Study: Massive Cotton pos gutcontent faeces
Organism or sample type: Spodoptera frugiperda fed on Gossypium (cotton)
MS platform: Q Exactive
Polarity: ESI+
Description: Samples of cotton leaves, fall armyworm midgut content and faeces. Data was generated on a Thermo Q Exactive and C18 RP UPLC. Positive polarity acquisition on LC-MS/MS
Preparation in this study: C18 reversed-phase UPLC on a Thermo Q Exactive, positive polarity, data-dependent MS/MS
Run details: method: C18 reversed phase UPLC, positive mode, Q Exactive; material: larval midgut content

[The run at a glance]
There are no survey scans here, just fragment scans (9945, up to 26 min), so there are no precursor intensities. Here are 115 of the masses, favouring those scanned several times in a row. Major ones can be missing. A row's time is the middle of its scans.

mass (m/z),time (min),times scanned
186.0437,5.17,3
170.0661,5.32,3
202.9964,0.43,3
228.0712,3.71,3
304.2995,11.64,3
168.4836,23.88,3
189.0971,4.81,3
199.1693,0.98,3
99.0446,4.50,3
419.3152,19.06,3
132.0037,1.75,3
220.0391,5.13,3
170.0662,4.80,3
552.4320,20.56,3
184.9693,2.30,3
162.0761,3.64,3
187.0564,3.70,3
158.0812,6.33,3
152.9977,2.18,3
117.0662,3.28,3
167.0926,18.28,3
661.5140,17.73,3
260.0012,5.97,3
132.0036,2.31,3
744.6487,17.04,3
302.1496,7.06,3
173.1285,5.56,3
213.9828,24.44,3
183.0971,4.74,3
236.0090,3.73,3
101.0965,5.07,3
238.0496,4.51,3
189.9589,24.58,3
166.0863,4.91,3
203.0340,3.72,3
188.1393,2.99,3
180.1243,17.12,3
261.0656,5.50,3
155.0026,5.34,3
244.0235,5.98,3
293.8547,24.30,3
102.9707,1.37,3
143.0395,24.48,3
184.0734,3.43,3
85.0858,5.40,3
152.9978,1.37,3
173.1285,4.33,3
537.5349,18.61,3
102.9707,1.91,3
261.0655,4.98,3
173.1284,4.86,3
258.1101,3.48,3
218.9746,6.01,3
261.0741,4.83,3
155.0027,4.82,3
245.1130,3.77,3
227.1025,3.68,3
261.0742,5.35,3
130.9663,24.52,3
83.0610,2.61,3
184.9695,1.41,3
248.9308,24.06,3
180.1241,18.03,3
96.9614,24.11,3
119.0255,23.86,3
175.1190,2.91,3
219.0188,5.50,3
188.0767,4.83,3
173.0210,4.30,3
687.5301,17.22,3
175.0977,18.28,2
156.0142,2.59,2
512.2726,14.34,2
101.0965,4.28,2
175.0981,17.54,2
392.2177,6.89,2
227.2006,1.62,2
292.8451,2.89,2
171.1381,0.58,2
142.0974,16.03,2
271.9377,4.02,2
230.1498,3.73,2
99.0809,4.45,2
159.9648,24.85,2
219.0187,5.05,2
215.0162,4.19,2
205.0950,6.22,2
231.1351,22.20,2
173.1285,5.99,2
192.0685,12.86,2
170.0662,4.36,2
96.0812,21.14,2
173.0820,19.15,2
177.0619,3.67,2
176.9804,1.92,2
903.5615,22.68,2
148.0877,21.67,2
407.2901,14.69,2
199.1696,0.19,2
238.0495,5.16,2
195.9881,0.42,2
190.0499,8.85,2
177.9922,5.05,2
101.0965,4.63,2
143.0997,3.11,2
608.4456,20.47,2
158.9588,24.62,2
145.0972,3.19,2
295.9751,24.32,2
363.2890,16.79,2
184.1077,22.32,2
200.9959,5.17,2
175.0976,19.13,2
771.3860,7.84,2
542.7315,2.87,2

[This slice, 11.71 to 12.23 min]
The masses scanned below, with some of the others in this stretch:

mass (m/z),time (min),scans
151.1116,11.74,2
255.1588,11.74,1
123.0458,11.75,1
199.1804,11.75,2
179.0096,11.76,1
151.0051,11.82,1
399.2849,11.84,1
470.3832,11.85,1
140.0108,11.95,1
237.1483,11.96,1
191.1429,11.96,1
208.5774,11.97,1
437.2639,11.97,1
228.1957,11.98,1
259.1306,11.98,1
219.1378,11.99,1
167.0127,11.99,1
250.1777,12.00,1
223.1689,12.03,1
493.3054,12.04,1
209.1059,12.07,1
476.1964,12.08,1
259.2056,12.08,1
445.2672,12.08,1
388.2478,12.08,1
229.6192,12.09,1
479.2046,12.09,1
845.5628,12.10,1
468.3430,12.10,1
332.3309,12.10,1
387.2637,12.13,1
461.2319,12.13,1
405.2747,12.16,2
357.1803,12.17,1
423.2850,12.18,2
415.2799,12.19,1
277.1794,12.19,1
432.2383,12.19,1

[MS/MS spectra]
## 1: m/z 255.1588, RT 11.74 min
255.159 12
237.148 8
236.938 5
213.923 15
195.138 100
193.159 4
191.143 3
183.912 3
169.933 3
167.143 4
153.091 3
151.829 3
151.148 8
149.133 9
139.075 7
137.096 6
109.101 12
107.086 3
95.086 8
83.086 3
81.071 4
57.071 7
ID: Likely formula C14H22O4 ([M+H]+, ion C14H23O4+). (p = 0.88).
Peaks:
255.159 C14H23O4+ precursor
195.138 C12H19O2+ loss of C2H4O2
193.159 C13H21O+ loss of CH2O3
167.143 C11H19O+ loss of C3H4O3
151.148 C11H19+
149.133 C11H17+
139.075 C8H11O2+
137.096 C9H13O+
109.101 C8H13+
95.086 C7H11+
57.071 C4H9+

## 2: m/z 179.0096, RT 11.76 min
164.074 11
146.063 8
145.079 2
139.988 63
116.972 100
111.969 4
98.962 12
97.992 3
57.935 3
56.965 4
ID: Reads as inorganic or metal-containing ion. (p = 0.80)

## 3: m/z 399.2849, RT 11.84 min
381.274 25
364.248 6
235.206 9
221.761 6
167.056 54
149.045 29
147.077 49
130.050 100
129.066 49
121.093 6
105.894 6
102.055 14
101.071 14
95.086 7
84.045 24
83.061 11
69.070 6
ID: Likely formula C21H38N2O5 ([M+H]+, ion C21H39N2O5+). (p = 0.95). Likely class: Carboxylic acids and derivatives.
Peaks:
381.274 C21H37N2O4+ loss of H2O
364.248 C21H34NO4+ loss of H2O + NH3
235.206 C16H27O+
149.045 C5H9O5+
147.077 C5H11N2O3+
130.050 C5H8NO3+
129.066 C5H9N2O2+
102.055 C4H8NO2+
101.071 C4H9N2O+
95.086 C7H11+
84.045 C4H6NO+
83.061 C4H7N2+
69.070 C5H9+

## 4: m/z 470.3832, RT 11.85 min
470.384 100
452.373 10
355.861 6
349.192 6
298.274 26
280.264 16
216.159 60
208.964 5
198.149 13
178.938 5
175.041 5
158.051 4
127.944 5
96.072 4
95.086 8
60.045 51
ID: Best ion formula, uncertain: C27H52NO5+. (p = 0.57).
Peaks:
470.384 C27H52NO5+ precursor
452.373 C27H50NO4+ loss of H2O
298.274 C18H36NO2+
280.264 C18H34NO+
216.159 C11H22NO3+
198.149 C11H20NO2+
95.086 C7H11+
60.045 C2H6NO+

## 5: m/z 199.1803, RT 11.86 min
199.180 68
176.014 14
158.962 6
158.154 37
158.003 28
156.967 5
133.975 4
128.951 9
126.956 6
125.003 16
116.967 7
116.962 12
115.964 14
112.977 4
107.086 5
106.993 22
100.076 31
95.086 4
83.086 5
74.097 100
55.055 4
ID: Composition C11H23N2O+; not identified further. (p = 0.99). Likely class: Organic carbonic acids and derivatives.
Peaks:
199.180 C11H23N2O+ precursor
158.154 C9H20NO+ loss of C2H3N
107.086 C8H11+
100.076 C5H10NO+ loss of C6H13N
83.086 C6H11+
74.097 C4H12N+
55.055 C4H7+

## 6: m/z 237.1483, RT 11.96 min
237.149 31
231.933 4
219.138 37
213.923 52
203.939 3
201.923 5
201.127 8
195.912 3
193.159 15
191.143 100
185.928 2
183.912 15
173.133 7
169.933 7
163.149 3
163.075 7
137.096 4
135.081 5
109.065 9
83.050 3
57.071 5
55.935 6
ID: Likely formula C14H20O3 ([M+H]+, ion C14H21O3+). (p = 0.90).
Peaks:
237.149 C14H21O3+ precursor
219.138 C14H19O2+ loss of H2O
201.127 C14H17O+ loss of 2 H2O
193.159 C13H21O+ loss of CO2
191.143 C13H19O+ loss of CH2O2
173.133 C13H17+ loss of CH2O2 + H2O
163.075 C10H11O2+ loss of C4H10O
135.081 C9H11O+
109.065 C7H9O+
57.071 C4H9+

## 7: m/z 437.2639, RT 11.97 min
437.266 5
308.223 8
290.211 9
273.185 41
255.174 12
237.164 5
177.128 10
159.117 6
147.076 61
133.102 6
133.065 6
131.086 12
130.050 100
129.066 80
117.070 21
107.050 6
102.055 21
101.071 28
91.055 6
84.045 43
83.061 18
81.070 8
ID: Likely formula C23H36N2O6 ([M+H]+, ion C23H37N2O6+). (p = 0.76). Likely class: Carboxylic acids and derivatives.
Peaks:
437.266 C23H37N2O6+ precursor
308.223 C18H30NO3+
290.211 C18H28NO2+
273.185 C18H25O2+
255.174 C18H23O+
237.164 C18H21+
177.128 C12H17O+
159.117 C12H15+
147.076 C5H11N2O3+
133.102 C10H13+
133.065 C9H9O+
131.086 C10H11+
130.050 C5H8NO3+
129.066 C5H9N2O2+
117.070 C9H9+
107.050 C7H7O+
102.055 C4H8NO2+
101.071 C4H9N2O+
91.055 C7H7+
84.045 C4H6NO+
83.061 C4H7N2+
81.070 C6H9+

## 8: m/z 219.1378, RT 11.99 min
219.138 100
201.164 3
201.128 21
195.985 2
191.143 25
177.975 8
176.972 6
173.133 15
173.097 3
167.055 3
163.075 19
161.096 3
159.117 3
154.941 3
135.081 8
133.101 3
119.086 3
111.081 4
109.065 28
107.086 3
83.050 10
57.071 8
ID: Elutes with scan 6, and the two masses fit one molecule, C14H20O3, as [M+H]+ there and [M+H-H2O]+ here. So this ion is probably C14H19O2+.
Peaks:
219.138 C14H19O2+ precursor
201.128 C14H17O+ loss of H2O
191.143 C13H19O+ loss of CO
173.133 C13H17+ loss of CH2O2
173.097 C12H13O+ loss of C2H6O
163.075 C10H11O2+ loss of C4H8
161.096 C11H13O+ loss of C3H6O
159.117 C12H15+ loss of C2H4O2
135.081 C9H11O+ loss of C5H8O
133.101 C10H13+ loss of C4H6O2
119.086 C9H11+
111.081 C7H11O+
109.065 C7H9O+
107.086 C8H11+
83.050 C5H7O+
57.071 C4H9+

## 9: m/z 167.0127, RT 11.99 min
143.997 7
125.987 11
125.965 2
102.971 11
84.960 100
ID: Reads as inorganic or metal-containing ion. (p = 0.80)

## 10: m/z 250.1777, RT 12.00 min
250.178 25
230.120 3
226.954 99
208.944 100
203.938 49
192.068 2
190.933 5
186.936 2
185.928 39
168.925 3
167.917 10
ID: Reads as inorganic or metal-containing ion. (p = 0.80)

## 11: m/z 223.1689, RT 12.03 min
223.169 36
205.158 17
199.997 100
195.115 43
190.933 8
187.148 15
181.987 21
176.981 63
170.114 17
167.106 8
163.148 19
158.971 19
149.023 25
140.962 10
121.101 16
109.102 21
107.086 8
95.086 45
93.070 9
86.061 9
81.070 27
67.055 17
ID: Composition C14H23O2+; not identified further. Some main peaks are unassigned, so the spectrum may be mixed.

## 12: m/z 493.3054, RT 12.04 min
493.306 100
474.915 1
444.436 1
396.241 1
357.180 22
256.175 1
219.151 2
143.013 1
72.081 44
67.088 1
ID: Best ion formula, uncertain: C30H41N2O4+. This scan alone may not settle the call. (p = 0.74).
Peaks:
493.306 C30H41N2O4+ precursor
357.180 C20H25N2O4+
219.151 C13H19N2O+
72.081 C4H10N+

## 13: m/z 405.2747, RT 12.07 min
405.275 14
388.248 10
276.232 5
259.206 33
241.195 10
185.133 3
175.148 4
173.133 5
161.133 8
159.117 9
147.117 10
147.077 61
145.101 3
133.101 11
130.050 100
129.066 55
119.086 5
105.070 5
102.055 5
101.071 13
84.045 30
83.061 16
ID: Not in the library, but it fragments like FA 20:4 amide of glutamine offset by -28.0313 = -C2H4. 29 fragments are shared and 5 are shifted. That gives C23H36N2O4 ([M+H]+). Likely change: C2H4 fewer (chain two carbons shorter). Treat the relationship as a lead only.
Peaks:
405.275 C23H37N2O4+ precursor
259.206 C18H27O+
241.195 C18H25+
185.133 C14H17+
175.148 C13H19+
173.133 C13H17+
161.133 C12H17+
159.117 C12H15+
147.117 C11H15+
147.077 C5H11N2O3+
145.101 C11H13+
133.101 C10H13+
130.050 C5H8NO3+
129.066 C5H9N2O2+
119.086 C9H11+
105.070 C8H9+
102.055 C4H8NO2+
101.071 C4H9N2O+
84.045 C4H6NO+
83.061 C4H7N2+

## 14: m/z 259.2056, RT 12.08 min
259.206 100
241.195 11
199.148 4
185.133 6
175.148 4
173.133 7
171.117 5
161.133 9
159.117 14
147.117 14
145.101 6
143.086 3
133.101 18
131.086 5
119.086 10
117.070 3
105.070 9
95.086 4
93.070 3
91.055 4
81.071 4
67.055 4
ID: Composition C18H27O+; not identified further. (p = 1.00).
Peaks:
259.206 C18H27O+ precursor
241.195 C18H25+ loss of H2O
199.148 C15H19+ loss of C3H8O
185.133 C14H17+ loss of C4H10O
175.148 C13H19+ loss of C5H8O
173.133 C13H17+ loss of C5H10O
171.117 C13H15+ loss of C5H12O
161.133 C12H17+ loss of C6H10O
159.117 C12H15+
147.117 C11H15+
145.101 C11H13+
143.086 C11H11+
133.101 C10H13+
131.086 C10H11+
119.086 C9H11+
117.070 C9H9+
105.070 C8H9+
95.086 C7H11+
93.070 C7H9+
91.055 C7H7+
81.071 C6H9+
67.055 C5H7+

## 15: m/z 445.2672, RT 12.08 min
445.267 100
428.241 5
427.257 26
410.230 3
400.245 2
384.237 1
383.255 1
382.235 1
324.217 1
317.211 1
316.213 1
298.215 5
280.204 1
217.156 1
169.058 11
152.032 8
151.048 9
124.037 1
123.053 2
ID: Likely formula C23H38N2O5 ([M+Na]+, ion C23H38N2NaO5+). (p = 0.99).
Peaks:
445.267 C23H38N2NaO5+ precursor
428.241 C23H35NNaO5+ loss of NH3
427.257 C23H36N2NaO4+ loss of H2O
317.211 C18H30NaO3+
298.215 C18H29NNaO+
169.058 C5H10N2NaO3+
152.032 C5H7NNaO3+
151.048 C5H8N2NaO2+
123.053 C4H8N2NaO+

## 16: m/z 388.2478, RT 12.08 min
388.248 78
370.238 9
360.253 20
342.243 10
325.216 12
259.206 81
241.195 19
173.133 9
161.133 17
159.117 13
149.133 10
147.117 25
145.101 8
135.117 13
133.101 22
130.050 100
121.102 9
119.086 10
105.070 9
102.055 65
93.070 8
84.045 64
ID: Composition C23H34NO4+; not identified further. (p = 0.99).
Peaks:
388.248 C23H34NO4+ precursor
370.238 C23H32NO3+ loss of H2O
360.253 C22H34NO3+ loss of CO
342.243 C22H32NO2+ loss of CH2O2
325.216 C22H29O2+ loss of CH5NO2
259.206 C18H27O+
241.195 C18H25+
173.133 C13H17+
161.133 C12H17+
159.117 C12H15+
149.133 C11H17+
147.117 C11H15+
145.101 C11H13+
135.117 C10H15+
133.101 C10H13+
130.050 C5H8NO3+
121.102 C9H13+
119.086 C9H11+
105.070 C8H9+
102.055 C4H8NO2+
93.070 C7H9+
84.045 C4H6NO+

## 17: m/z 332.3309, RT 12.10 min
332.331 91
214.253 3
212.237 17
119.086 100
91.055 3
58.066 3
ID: Composition C23H42N+; not identified further. (p = 1.00). Likely class: Benzene and substituted derivatives.
Peaks:
332.331 C23H42N+ precursor
212.237 C14H30N+
119.086 C9H11+

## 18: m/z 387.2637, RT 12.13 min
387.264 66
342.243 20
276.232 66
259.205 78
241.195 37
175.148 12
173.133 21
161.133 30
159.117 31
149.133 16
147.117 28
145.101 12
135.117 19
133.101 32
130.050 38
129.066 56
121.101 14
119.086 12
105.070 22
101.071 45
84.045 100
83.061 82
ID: Best ion formula, uncertain: C23H35N2O3+. (p = 0.63).
Peaks:
387.264 C23H35N2O3+ precursor
342.243 C22H32NO2+ loss of CH3NO
276.232 C18H30NO+
259.205 C18H27O+
241.195 C18H25+
175.148 C13H19+
173.133 C13H17+
161.133 C12H17+
159.117 C12H15+
149.133 C11H17+
147.117 C11H15+
145.101 C11H13+
135.117 C10H15+
133.101 C10H13+
130.050 C5H8NO3+
129.066 C5H9N2O2+
121.101 C9H13+
119.086 C9H11+
105.070 C8H9+
101.071 C4H9N2O+
84.045 C4H6NO+
83.061 C4H7N2+

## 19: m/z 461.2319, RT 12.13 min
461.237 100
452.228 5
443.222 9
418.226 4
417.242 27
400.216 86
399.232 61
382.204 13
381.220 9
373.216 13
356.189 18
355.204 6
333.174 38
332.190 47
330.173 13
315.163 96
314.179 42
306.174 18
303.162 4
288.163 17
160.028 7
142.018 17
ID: Precursor loses CO2 to 417.242, C5H7NO3 to 332.190. Ranked ion formulas (unconfirmed): C21H37N2O7S+ 0.27.

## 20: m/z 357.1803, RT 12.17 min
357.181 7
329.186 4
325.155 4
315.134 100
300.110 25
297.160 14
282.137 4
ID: Precursor loses C3H6 to 315.134, C2H4O2 to 297.160. Ranked ion formulas (unconfirmed): C20H25N2O4+ 0.89. If right, neutral C20H24N2O4, [M+H]+. If C20H25N2O4+: assigned ions: 315.134 C17H19N2O4+, 297.160 C18H21N2O2+.

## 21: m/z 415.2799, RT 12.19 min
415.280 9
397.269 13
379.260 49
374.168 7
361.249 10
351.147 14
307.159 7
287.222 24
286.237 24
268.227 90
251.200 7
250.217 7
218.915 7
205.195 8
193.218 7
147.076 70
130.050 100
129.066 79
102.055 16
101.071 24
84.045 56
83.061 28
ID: [M+H]+ of C21H38N2O6; probably NC(=O)CCC(NC(=O)CCCCCCCCCCCCCCC(=O)O)C(=O)O or a near isomer. (p = 0.80). Likely class: Carboxylic acids and derivatives.
Peaks:
415.280 C21H39N2O6+ precursor
397.269 C21H37N2O5+ loss of H2O
379.260 C21H35N2O4+ loss of 2 H2O
361.249 C21H33N2O3+ loss of 3 H2O
287.222 C16H31O4+
286.237 C16H32NO3+
268.227 C16H30NO2+
250.217 C16H28NO+
205.195 C15H25+
147.076 C5H11N2O3+
130.050 C5H8NO3+
129.066 C5H9N2O2+
102.055 C4H8NO2+
101.071 C4H9N2O+
84.045 C4H6NO+
83.061 C4H7N2+

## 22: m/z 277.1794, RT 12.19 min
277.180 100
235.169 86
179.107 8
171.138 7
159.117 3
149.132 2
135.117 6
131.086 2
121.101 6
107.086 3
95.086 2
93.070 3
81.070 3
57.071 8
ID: Likely formula C17H24O3 ([M+H]+, ion C17H25O3+). (p = 0.78).
Peaks:
277.180 C17H25O3+ precursor
235.169 C15H23O2+ loss of C2H2O
179.107 C11H15O2+ loss of C6H10O
171.138 C10H19O2+
135.117 C10H15+
121.101 C9H13+
57.071 C4H9+
Candidates for C17H24O3 [M+H]+, with the chance of each:
0.38 (2,6-ditert-butyl-4-formylphenyl) acetate, CC(=O)Oc1c(C(C)(C)C)cc(C=O)cc1C(C)(C)C
0.05 (2,4-ditert-butyl-6-formylphenyl) acetate, CC(=O)Oc1c(C=O)cc(C(C)(C)C)cc1C(C)(C)C
0.03 (3,6-ditert-butyl-2-formylphenyl) acetate, CC(=O)Oc1c(C(C)(C)C)ccc(C(C)(C)C)c1C=O
0.03 CC(=O)OC=C1C=C(C(C)(C)C)C(=O)C(C(C)(C)C)=C1
0.51 not listed

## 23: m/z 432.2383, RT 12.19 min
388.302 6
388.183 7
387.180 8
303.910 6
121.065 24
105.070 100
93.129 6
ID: Best ion formula, uncertain: C24H34NO6+. (p = 0.85).
Peaks:
387.180 C22H27O6+ loss of C2H7N
121.065 C8H9O+
105.070 C8H9+

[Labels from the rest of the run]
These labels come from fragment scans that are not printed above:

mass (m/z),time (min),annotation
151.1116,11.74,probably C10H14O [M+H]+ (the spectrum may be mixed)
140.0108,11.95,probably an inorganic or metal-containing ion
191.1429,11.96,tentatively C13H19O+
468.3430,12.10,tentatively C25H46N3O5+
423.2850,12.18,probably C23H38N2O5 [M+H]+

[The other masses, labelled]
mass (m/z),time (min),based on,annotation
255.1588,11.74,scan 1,probably C14H22O4 [M+H]+
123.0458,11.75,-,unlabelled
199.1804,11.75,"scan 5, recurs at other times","C11H23N2O+ (perhaps background, or a peak's tail)"
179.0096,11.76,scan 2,probably an inorganic or metal-containing ion
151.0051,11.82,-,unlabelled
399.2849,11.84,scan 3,probably C21H38N2O5 [M+H]+
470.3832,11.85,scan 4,tentatively C27H52NO5+
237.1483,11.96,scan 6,probably C14H20O3 [M+H]+
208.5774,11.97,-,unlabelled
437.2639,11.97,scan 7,probably C23H36N2O6 [M+H]+
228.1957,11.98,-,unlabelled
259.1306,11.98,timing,probably [M+Na]+ of the molecule that gives 237.1483 (C14H20O3)
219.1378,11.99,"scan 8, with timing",probably [M+H-H2O]+ of the molecule that gives 237.1483 (C14H20O3)
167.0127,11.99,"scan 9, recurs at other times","probably an inorganic or metal-containing ion (perhaps background, or a peak's tail)"
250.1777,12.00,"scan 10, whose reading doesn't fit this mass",unlabelled
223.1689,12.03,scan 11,probably C14H23O2+ (the spectrum may be mixed)
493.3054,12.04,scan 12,tentatively C30H41N2O4+
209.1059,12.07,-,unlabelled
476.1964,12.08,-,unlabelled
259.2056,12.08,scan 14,C18H27O+
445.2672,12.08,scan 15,probably C23H38N2O5 [M+Na]+
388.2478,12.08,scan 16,C23H34NO4+
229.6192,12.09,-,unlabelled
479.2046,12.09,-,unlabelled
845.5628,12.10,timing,probably [2M+H]+ of the molecule that gives 423.2850 (C23H38N2O5)
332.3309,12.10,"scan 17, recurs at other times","C23H42N+ (perhaps background, or a peak's tail)"
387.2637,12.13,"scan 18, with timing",probably [M+H-2H2O]+ of the molecule that gives 423.2850 (C23H38N2O5)
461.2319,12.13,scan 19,unlabelled
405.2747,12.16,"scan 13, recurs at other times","probably C23H36N2O4 [M+H]+ (perhaps background, or a peak's tail)"
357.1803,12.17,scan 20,unlabelled
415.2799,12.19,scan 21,"likely NC(=O)CCC(NC(=O)CCCCCCCCCCCCCCC(=O)O)C(=O)O or an isomer, C21H38N2O6 [M+H]+"
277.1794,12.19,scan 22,probably C17H24O3 [M+H]+
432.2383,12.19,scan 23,tentatively C24H34NO6+

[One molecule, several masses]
- At 11.96 min, 3 masses probably come from one molecule, C14H20O3: 237.1483 [M+H]+, 259.1306 [M+Na]+ and 219.1378 [M+H-H2O]+.
- At 12.18 min, 3 masses probably come from one molecule, C23H38N2O5: 423.2850 [M+H]+, 387.2637 [M+H-2H2O]+ and 845.5628 [2M+H]+.